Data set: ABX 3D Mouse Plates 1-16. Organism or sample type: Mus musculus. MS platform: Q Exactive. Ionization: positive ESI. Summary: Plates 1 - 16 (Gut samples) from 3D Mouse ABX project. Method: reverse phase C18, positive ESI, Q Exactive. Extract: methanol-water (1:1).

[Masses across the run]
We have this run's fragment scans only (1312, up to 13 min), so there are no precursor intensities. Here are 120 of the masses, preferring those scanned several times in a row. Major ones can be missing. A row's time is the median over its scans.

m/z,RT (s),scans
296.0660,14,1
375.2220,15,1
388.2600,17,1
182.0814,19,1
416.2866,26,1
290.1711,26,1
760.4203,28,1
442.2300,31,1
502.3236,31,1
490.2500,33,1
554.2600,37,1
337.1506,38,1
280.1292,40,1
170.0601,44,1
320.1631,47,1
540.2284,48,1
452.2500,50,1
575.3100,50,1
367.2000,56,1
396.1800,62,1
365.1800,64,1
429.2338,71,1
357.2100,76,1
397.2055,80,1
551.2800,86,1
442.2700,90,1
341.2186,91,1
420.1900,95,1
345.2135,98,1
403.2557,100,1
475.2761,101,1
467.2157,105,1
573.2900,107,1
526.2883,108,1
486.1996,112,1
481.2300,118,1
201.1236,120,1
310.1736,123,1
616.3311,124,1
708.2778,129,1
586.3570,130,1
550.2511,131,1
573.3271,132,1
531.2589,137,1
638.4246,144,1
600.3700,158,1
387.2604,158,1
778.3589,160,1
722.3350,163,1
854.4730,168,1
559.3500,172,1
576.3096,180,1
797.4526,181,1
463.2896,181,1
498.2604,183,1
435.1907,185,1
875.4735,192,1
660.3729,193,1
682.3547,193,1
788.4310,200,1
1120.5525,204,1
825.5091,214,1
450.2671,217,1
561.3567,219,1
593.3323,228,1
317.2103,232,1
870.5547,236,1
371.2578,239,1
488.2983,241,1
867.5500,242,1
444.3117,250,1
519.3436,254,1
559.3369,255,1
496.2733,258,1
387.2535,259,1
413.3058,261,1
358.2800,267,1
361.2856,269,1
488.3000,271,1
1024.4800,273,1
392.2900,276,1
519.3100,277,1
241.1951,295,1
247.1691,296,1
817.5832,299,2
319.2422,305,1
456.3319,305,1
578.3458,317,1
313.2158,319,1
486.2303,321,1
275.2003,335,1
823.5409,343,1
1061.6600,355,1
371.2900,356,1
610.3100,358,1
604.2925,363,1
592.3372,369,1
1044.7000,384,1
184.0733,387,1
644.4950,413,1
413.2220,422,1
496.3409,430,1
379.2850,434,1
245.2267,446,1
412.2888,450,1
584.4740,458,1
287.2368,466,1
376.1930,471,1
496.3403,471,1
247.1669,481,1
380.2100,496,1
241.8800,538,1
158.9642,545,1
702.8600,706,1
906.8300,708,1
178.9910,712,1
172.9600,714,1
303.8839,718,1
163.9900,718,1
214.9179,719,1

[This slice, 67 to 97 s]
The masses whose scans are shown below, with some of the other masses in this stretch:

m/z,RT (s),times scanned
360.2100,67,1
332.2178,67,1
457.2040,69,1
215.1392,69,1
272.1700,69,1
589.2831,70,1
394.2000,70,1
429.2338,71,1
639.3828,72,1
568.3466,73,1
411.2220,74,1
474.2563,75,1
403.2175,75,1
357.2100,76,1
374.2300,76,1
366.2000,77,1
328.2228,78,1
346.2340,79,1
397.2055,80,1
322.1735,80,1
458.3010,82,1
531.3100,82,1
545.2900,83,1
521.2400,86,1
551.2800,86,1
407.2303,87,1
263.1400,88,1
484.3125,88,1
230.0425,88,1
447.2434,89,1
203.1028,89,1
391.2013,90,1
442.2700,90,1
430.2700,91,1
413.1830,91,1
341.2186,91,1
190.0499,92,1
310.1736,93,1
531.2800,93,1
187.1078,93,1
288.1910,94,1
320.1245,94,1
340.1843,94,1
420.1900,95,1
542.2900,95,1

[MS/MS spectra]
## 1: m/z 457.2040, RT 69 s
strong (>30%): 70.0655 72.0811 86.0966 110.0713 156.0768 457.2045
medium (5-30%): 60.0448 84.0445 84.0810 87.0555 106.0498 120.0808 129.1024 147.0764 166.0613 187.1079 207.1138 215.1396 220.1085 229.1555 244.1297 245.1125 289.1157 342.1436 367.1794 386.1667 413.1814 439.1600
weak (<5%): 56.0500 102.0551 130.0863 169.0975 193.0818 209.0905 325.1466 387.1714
Likely formula C21H30N4O6 ([M+Na]+, ion C21H30N4NaO6+). (p = 0.87).
Fragment ions: 56.0500: C3H6N+; 60.0448: C2H6NO+; 70.0655: C4H8N+; 72.0811: C4H10N+; 84.0445: C4H6NO+; 84.0810: C5H10N+; 86.0966: C5H12N+; 87.0555: C3H7N2O+; 106.0498: C3H8NO3+; 110.0713: C5H8N3+; 120.0808: C8H10N+; 130.0863: C6H12NO2+; 147.0764: C5H11N2O3+; 156.0768: C6H10N3O2+; 166.0613: C7H8N3O2+; 169.0975: C8H13N2O2+; 187.1079: C8H15N2O3+; 193.0818: C6H13N2O5+; 209.0905: C8H14N2NaO3+; 215.1396: C10H19N2O3+; 220.1085: C11H14N3O2+; 229.1555: C11H21N2O3+; 244.1297: C10H18N3O4+; 245.1125: C10H17N2O5+; 342.1436: C16H21N3NaO4+; 457.2045: C21H30N4NaO6+ precursor
Candidates for C21H30N4O6 [M+Na]+, with the chance of each: CC(NC(=O)C1CCCN1C(=O)C(NC(=O)C(N)Cc1ccccc1)C(C)O)C(=O)O (in silico): 0.08; CC(NC(=O)C1CCCN1C(=O)C(Cc1ccccc1)NC(=O)C(N)C(C)O)C(=O)O (in silico): 0.05; not listed: 0.87

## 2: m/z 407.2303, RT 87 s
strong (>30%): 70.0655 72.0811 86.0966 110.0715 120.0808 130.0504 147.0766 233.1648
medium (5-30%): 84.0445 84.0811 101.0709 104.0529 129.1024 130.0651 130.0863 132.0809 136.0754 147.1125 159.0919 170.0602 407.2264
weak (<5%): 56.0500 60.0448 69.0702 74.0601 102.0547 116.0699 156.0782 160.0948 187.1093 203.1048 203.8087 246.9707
[M+H]+ of C20H30N4O5; a weak lead is Leu-Phe-Gln, CC(C)CC(N)C(=O)NC(Cc1ccccc1)C(=O)NC(CCC(N)=O)C(=O)O or something close to it. (p = 0.53). Class: Polypeptides.
Fragment ions: 56.0500: C3H6N+; 60.0448: C2H6NO+; 69.0702: C5H9+; 70.0655: C4H8N+; 72.0811: C4H10N+; 74.0601: C3H8NO+; 84.0445: C4H6NO+; 84.0811: C5H10N+; 86.0966: C5H12N+; 101.0709: C4H9N2O+; 102.0547: C4H8NO2+; 110.0715: C5H8N3+; 116.0699: C5H10NO2+; 120.0808: C8H10N+; 130.0504: C5H8NO3+; 130.0651: C9H8N+; 130.0863: C6H12NO2+; 132.0809: C9H10N+; 136.0754: C8H10NO+; 147.0766: C5H11N2O3+; 147.1125: C6H15N2O2+; 159.0919: C10H11N2+; 170.0602: C11H8NO+; 233.1648: C14H21N2O+; 407.2264: C20H31N4O5+ precursor
Candidates for C20H30N4O5 [M+H]+, with the chance of each: Leu-Phe-Gln, CC(C)CC(N)C(=O)NC(Cc1ccccc1)C(=O)NC(CCC(N)=O)C(=O)O: 0.21; Ile-Phe-Gln, CCC(C)C(N)C(=O)NC(Cc1ccccc1)C(=O)NC(CCC(N)=O)C(=O)O: 0.18; not listed: 0.61

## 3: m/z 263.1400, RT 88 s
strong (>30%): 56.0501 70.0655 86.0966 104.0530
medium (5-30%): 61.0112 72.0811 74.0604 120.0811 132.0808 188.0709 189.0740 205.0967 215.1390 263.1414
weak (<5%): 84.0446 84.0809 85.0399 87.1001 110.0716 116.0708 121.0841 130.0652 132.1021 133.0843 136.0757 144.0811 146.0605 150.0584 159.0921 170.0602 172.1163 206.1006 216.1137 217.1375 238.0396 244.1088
Tentative composition C14H19N2O3+. This scan alone may not settle the call. (p = 0.85).
Fragment ions: 56.0501: C3H6N+; 70.0655: C4H8N+; 72.0811: C4H10N+; 74.0604: C3H8NO+; 86.0966: C5H12N+; 120.0811: C8H10N+; 130.0652: C9H8N+; 132.0808: C9H10N+; 132.1021: C6H14NO2+; 188.0709: C11H10NO2+ (C3H9NO lost); 205.0967: C11H13N2O2+ (C3H6O lost); 263.1414: C14H19N2O3+ precursor
Candidates for C14H18N2O3 [M+H]+, with the chance of each: Prolylyphenylalanine, O=C(O)C(Cc1ccccc1)NC(=O)C1CCCN1: 0.18; not listed: 0.82

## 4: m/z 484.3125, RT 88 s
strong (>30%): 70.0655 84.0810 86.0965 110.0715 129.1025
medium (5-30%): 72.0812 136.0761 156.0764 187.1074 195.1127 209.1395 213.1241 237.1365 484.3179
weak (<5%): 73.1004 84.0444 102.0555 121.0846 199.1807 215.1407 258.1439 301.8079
Tentative composition C23H42N5O6+. Another ion of the same compound would help confirm this. (p = 0.55).
Fragment ions: 70.0655: C4H8N+; 72.0812: C4H10N+; 84.0444: C4H6NO+; 84.0810: C5H10N+; 86.0965: C5H12N+; 102.0555: C4H8NO2+; 110.0715: C5H8N3+; 136.0761: C8H10NO+; 156.0764: C6H10N3O2+; 187.1074: C8H15N2O3+; 195.1127: C10H15N2O2+; 199.1807: C11H23N2O+; 213.1241: C10H17N2O3+; 484.3179: C23H42N5O6+ precursor

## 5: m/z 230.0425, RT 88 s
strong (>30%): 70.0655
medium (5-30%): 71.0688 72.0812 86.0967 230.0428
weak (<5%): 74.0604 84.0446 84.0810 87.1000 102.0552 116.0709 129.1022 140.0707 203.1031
Reads as iron adduct ion (FeC9H18OS+). This scan alone may not settle the call. (p = 0.72)

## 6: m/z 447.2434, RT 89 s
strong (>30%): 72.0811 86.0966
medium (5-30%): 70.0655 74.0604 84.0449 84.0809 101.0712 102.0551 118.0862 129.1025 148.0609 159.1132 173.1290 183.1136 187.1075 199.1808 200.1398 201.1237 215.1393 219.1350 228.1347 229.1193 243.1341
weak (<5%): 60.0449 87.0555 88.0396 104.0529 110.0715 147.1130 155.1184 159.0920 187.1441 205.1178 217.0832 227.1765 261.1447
Likely formula C19H34N4O8 ([M+H]+, ion C19H35N4O8+). This scan alone may not settle the call. (p = 0.83).
Fragment ions: 70.0655: C4H8N+; 72.0811: C4H10N+; 74.0604: C3H8NO+; 84.0449: C4H6NO+; 84.0809: C5H10N+; 86.0966: C5H12N+; 101.0712: C4H9N2O+; 102.0551: C4H8NO2+; 118.0862: C5H12NO2+; 148.0609: C5H10NO4+; 159.1132: C7H15N2O2+; 173.1290: C8H17N2O2+; 183.1136: C9H15N2O2+; 187.1075: C8H15N2O3+; 199.1808: C11H23N2O+; 200.1398: C9H18N3O2+; 201.1237: C9H17N2O3+; 215.1393: C10H19N2O3+; 219.1350: C9H19N2O4+; 228.1347: C10H18N3O3+; 229.1193: C10H17N2O4+; 243.1341: C11H19N2O4+
Candidates for C19H34N4O8 [M+H]+, with the chance of each: CCC(C)C(N)C(=O)NC(C(=O)NC(C(=O)NC(CC(=O)O)C(=O)O)C(C)C)C(C)O (in silico): 0.11; not listed: 0.89

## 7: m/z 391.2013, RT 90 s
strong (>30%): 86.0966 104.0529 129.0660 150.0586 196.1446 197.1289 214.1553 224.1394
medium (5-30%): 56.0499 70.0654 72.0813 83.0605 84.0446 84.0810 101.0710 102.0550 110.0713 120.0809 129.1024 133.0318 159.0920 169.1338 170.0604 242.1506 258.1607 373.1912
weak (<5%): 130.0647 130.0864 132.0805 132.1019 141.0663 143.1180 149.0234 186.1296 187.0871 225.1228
[M+H]+ of C16H30N4O5S; a weak lead is Gln-Leu-Met, CSCCC(NC(=O)C(CC(C)C)NC(=O)C(N)CCC(N)=O)C(=O)O or something close to it. (p = 0.52). Class: Polypeptides.
Fragment ions: 56.0499: C3H6N+; 70.0654: C4H8N+; 72.0813: C4H10N+; 83.0605: C4H7N2+; 84.0446: C4H6NO+; 84.0810: C5H10N+; 86.0966: C5H12N+; 101.0710: C4H9N2O+; 102.0550: C4H8NO2+; 104.0529: C4H10NS+; 110.0713: C5H8N3+; 120.0809: C8H10N+; 129.0660: C5H9N2O2+; 133.0318: C5H9O2S+; 150.0586: C5H12NO2S+; 159.0920: C10H11N2+; 169.1338: C9H17N2O+; 196.1446: C10H18N3O+; 197.1289: C10H17N2O2+; 214.1553: C10H20N3O2+; 224.1394: C11H18N3O2+; 242.1506: C11H20N3O3+; 258.1607: C15H20N3O+; 373.1912: C16H29N4O4S+ (H2O lost)
Candidates for C16H30N4O5S [M+H]+, with the chance of each: Gln-Leu-Met, CSCCC(NC(=O)C(CC(C)C)NC(=O)C(N)CCC(N)=O)C(=O)O: 0.18; Gln-Ile-Met, CCC(C)C(NC(=O)C(N)CCC(N)=O)C(=O)NC(CCSC)C(=O)O: 0.14; not listed: 0.68

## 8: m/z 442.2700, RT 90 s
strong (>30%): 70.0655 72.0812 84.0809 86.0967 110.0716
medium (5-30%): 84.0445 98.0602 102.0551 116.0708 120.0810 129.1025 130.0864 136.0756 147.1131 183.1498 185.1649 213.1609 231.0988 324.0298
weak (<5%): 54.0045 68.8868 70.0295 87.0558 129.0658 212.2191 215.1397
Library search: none. Candidate ion formulas, none certain: C25H36N3O4+, score 0.67. If right, neutral C25H35N3O4, [M+H]+. If C25H36N3O4+: fragment formulas: 215.1397 C10H19N2O3+, 213.1609 C11H21N2O2+, 185.1649 C10H21N2O+, 183.1498 C10H19N2O+, 147.1131 C6H15N2O2+, 136.0756 C8H10NO+, 130.0864 C6H12NO2+, 129.0658 C5H9N2O2+, 120.0810 C8H10N+, 116.0708 C5H10NO2+, 110.0716 C5H8N3+, 102.0551 C4H8NO2+, 98.0602 C5H8NO+, 87.0558 C3H7N2O+, 86.0967 C5H12N+, 84.0809 C5H10N+, 84.0445 C4H6NO+, 72.0812 C4H10N+, 70.0655 C4H8N+.

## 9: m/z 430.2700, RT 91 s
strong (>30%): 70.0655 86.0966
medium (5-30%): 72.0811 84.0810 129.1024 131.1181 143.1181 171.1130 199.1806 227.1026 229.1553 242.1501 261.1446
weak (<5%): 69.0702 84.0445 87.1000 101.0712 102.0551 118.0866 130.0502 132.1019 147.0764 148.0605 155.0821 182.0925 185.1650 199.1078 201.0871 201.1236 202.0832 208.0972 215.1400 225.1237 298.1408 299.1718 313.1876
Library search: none. Candidate ion formulas, none certain: C24H36N3O4+, score 0.59. If right, neutral C24H35N3O4, [M+H]+. If C24H36N3O4+: peaks explained: 242.1501 C11H20N3O3+, 229.1553 C11H21N2O3+, 227.1026 C10H15N2O4+, 225.1237 C11H17N2O3+, 199.1806 C11H23N2O+, 199.1078 C9H15N2O3+, 171.1130 C8H15N2O2+, 143.1181 C7H15N2O+, 131.1181 C6H15N2O+, 86.0966 C5H12N+, 84.0810 C5H10N+, 72.0811 C4H10N+, 70.0655 C4H8N+.

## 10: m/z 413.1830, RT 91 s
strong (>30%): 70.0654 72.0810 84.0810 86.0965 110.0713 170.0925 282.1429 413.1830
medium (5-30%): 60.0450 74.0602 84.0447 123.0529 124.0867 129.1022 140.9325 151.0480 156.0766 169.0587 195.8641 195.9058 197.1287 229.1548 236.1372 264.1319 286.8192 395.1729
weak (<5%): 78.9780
Comes out with scan 7, and the two masses fit one molecule, C16H30N4O5S, as [M+H]+ there and [M+Na]+ here. [M+Na]+ of C16H30N4O5S; a weak lead is Gln-Leu-Met, CSCCC(NC(=O)C(CC(C)C)NC(=O)C(N)CCC(N)=O)C(=O)O or something close to it. (p = 0.52). Class: Polypeptides. Another ion of the same compound would help confirm this.
Fragment ions: 60.0450: C2H6NO+; 70.0654: C4H8N+; 72.0810: C4H10N+; 74.0602: C3H8NO+; 84.0447: C4H6NO+; 84.0810: C5H10N+; 86.0965: C5H12N+; 110.0713: C5H8N3+; 123.0529: C4H8N2NaO+; 124.0867: C6H10N3+; 151.0480: C5H8N2NaO2+; 156.0766: C6H10N3O2+; 169.0587: C5H10N2NaO3+; 170.0925: C7H12N3O2+; 197.1287: C10H17N2O2+; 229.1548: C11H21N2O3+; 236.1372: C10H19N3NaO2+; 264.1319: C11H19N3NaO3+; 282.1429: C11H21N3NaO4+; 395.1729: C16H28N4NaO4S+ (H2O lost); 413.1830: C16H30N4NaO5S+ precursor

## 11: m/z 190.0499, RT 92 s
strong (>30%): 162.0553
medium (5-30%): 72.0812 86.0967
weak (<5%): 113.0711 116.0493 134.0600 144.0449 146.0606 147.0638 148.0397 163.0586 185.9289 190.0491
Likely Kynurenic acid, O=C(O)c1cc(=O)c2ccccc2[nH]1 (C10H7NO3, [M+H]+). (p = 0.76). Class: Quinolines and derivatives.
Fragment ions: 134.0600: C8H8NO+ (C2O2 lost); 162.0553: C9H8NO2+ (CO lost); 190.0491: C10H8NO3+ precursor
Candidates for C10H7NO3 [M+H]+, with the chance of each: Kynurenic acid, O=C(O)c1cc(=O)c2ccccc2[nH]1: 0.76; 8-hydroxy-2-quinolinecarboxylic acid, O=C(O)c1ccc2cccc(O)c2n1: 0.05; not listed: 0.19

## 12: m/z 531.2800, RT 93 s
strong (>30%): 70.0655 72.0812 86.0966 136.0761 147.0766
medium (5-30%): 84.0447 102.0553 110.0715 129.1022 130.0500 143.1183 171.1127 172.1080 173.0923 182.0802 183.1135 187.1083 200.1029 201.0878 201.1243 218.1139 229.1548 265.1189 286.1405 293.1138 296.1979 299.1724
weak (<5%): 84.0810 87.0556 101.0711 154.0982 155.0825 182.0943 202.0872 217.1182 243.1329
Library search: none. No confident formula. Fragments with one fitting formula: 173.0923 C7H13N2O3+, 172.1080 C7H14N3O2+, 147.0766 C5H11N2O3+, 143.1183 C7H15N2O+, 136.0761 C8H10NO+, 130.0500 C5H8NO3+, 110.0715 C5H8N3+, 102.0553 C4H8NO2+, 86.0966 C5H12N+, 84.0447 C4H6NO+, 72.0812 C4H10N+, 70.0655 C4H8N+. Commonly read as 136.0761 (tyrosine immonium), 86.0966 (leucine or isoleucine immonium), 70.0655 (proline immonium), though other structures fit.

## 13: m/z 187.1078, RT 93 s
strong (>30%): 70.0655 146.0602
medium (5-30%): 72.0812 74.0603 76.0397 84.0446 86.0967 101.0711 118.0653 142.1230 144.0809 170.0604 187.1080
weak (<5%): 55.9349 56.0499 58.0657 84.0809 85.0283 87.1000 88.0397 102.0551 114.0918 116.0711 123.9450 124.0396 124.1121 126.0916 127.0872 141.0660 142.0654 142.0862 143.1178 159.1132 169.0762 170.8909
[M+H]+ of C8H14N2O3; a weak lead is H-pro-ala-oh, CC(NC(=O)C1CCCN1)C(=O)O or something close to it. (p = 0.61).
Fragment ions: 70.0655: C4H8N+; 72.0812: C4H10N+; 74.0603: C3H8NO+; 76.0397: C2H6NO2+; 84.0446: C4H6NO+; 86.0967: C5H12N+; 101.0711: C4H9N2O+ (C4H6O2 lost); 102.0551: C4H8NO2+ (C4H7NO lost); 187.1080: C8H15N2O3+ precursor

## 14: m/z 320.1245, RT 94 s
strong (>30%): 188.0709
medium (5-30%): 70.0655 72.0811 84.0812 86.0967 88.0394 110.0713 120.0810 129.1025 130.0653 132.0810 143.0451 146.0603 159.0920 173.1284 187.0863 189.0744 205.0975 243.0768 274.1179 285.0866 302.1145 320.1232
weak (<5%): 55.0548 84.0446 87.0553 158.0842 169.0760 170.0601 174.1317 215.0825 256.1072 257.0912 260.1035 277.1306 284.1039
Likely aspartyltryptophan, NC(CC(=O)O)C(=O)NC(Cc1c[nH]c2ccccc12)C(=O)O or a close isomer (C15H17N3O5, [M+H]+). (p = 0.72).
Fragment ions: 70.0655: C4H8N+; 72.0811: C4H10N+; 84.0812: C5H10N+; 86.0967: C5H12N+; 88.0394: C3H6NO2+; 110.0713: C5H8N3+; 120.0810: C8H10N+; 130.0653: C9H8N+; 132.0810: C9H10N+; 143.0451: C5H7N2O3+; 146.0603: C9H8NO+; 159.0920: C10H11N2+; 187.0863: C11H11N2O+; 188.0709: C11H10NO2+; 205.0975: C11H13N2O2+; 243.0768: C13H11N2O3+ (C2H7NO2 lost); 274.1179: C14H16N3O3+ (CH2O2 lost); 285.0866: C15H13N2O4+ (H2O + NH3 lost); 302.1145: C15H16N3O4+ (H2O lost); 320.1232: C15H18N3O5+ precursor

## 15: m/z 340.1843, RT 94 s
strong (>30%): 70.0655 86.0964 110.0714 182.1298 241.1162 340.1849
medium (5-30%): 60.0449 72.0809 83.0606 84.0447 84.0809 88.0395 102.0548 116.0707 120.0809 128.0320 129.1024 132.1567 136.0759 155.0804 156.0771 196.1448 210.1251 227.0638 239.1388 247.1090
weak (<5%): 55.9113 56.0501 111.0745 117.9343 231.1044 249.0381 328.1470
Likely formula C14H27N3O5 ([M+Na]+, ion C14H27N3NaO5+). (p = 0.72).
Fragment ions: 56.0501: C3H6N+; 60.0449: C2H6NO+; 70.0655: C4H8N+; 72.0809: C4H10N+; 83.0606: C4H7N2+; 84.0447: C4H6NO+; 84.0809: C5H10N+; 86.0964: C5H12N+; 88.0395: C3H6NO2+; 102.0548: C4H8NO2+; 110.0714: C5H8N3+; 116.0707: C5H10NO2+; 120.0809: C8H10N+; 128.0320: C3H7NNaO3+; 136.0759: C8H10NO+; 156.0771: C6H10N3O2+; 182.1298: C9H16N3O+; 196.1448: C10H18N3O+; 227.0638: C7H12N2NaO5+; 239.1388: C12H19N2O3+; 241.1162: C9H18N2NaO4+ (C5H9NO lost); 340.1849: C14H27N3NaO5+ precursor

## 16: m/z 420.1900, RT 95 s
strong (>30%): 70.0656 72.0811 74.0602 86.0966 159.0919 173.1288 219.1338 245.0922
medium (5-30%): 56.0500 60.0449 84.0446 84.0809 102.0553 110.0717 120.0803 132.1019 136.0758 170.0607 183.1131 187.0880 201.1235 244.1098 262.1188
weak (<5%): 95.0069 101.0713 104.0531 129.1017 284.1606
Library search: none. No confident formula. Fragments with one fitting formula: 173.1288 C8H17N2O2+, 159.0919 C10H11N2+, 136.0758 C8H10NO+, 120.0803 C8H10N+, 102.0553 C4H8NO2+, 86.0966 C5H12N+, 84.0809 C5H10N+, 84.0446 C4H6NO+, 74.0602 C3H8NO+, 72.0811 C4H10N+, 70.0656 C4H8N+, 60.0449 C2H6NO+, 56.0500 C3H6N+. Commonly read as 159.0919 (tryptophan immonium), 86.0966 (leucine or isoleucine immonium), 84.0809 (lysine or pipecolate immonium), though other structures fit.

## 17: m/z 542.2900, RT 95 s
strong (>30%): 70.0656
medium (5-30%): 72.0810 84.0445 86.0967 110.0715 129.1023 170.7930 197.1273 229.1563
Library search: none. No confident formula. Fragments with one fitting formula: 110.0715 C5H8N3+, 86.0967 C5H12N+, 84.0445 C4H6NO+, 72.0810 C4H10N+, 70.0656 C4H8N+. Commonly read as 110.0715 (histidine immonium), 86.0967 (leucine or isoleucine immonium), 70.0656 (proline immonium), though other structures fit.

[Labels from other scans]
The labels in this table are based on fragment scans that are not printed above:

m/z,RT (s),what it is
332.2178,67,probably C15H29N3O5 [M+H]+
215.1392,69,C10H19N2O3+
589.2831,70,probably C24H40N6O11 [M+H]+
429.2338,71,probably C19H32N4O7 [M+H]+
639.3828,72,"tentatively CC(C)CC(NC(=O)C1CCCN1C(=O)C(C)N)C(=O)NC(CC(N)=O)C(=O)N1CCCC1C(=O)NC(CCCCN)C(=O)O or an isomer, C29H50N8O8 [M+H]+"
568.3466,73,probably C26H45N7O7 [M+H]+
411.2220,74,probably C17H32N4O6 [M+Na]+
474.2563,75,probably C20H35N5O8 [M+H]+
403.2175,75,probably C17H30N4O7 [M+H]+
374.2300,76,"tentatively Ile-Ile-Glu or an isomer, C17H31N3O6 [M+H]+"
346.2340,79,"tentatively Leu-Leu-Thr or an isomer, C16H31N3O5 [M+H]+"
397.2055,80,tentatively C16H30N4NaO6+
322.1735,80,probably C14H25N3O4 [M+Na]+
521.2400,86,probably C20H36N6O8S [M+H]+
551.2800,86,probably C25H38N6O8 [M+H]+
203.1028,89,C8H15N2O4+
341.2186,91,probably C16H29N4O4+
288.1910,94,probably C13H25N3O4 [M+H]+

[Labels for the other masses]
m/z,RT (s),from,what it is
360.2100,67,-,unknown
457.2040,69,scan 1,probably C21H30N4O6 [M+Na]+
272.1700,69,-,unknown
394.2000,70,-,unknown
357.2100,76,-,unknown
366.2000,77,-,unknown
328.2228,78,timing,probably [M+H-H2O]+ of the molecule that gives 346.2340 (tentatively Leu-Leu-Thr or an isomer)
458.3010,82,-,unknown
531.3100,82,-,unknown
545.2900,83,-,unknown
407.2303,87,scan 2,"tentatively Leu-Phe-Gln or an isomer, C20H30N4O5 [M+H]+"
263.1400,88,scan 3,tentatively C14H19N2O3+
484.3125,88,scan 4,tentatively C23H42N5O6+
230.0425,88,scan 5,probably an iron adduct ion
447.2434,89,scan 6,probably C19H34N4O8 [M+H]+
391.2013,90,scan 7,"tentatively Gln-Leu-Met or an isomer, C16H30N4O5S [M+H]+"
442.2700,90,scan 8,unknown
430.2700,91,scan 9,unknown
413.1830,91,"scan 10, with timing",probably [M+Na]+ of the molecule that gives 391.2013 (tentatively Gln-Leu-Met or an isomer)
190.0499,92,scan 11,"likely Kynurenic acid, C10H7NO3 [M+H]+"
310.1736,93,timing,probably [M+Na]+ of the molecule that gives 288.1910 (C13H25N3O4)
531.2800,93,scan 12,unknown
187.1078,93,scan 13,"tentatively H-pro-ala-oh or an isomer, C8H14N2O3 [M+H]+"
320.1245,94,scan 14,"likely aspartyltryptophan or an isomer, C15H17N3O5 [M+H]+"
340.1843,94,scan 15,probably C14H27N3O5 [M+Na]+
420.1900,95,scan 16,unknown
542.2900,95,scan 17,unknown

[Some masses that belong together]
- At 79 s, 2 masses probably come from one molecule, tentatively Leu-Leu-Thr or an isomer (C16H31N3O5): 346.2340 [M+H]+ and 328.2228 [M+H-H2O]+.
- At 90 s, 2 masses probably come from one molecule, tentatively Gln-Leu-Met or an isomer (C16H30N4O5S): 391.2013 [M+H]+ and 413.1830 [M+Na]+.
- At 94 s, 2 masses probably come from one molecule, C13H25N3O4: 288.1910 [M+H]+ and 310.1736 [M+Na]+.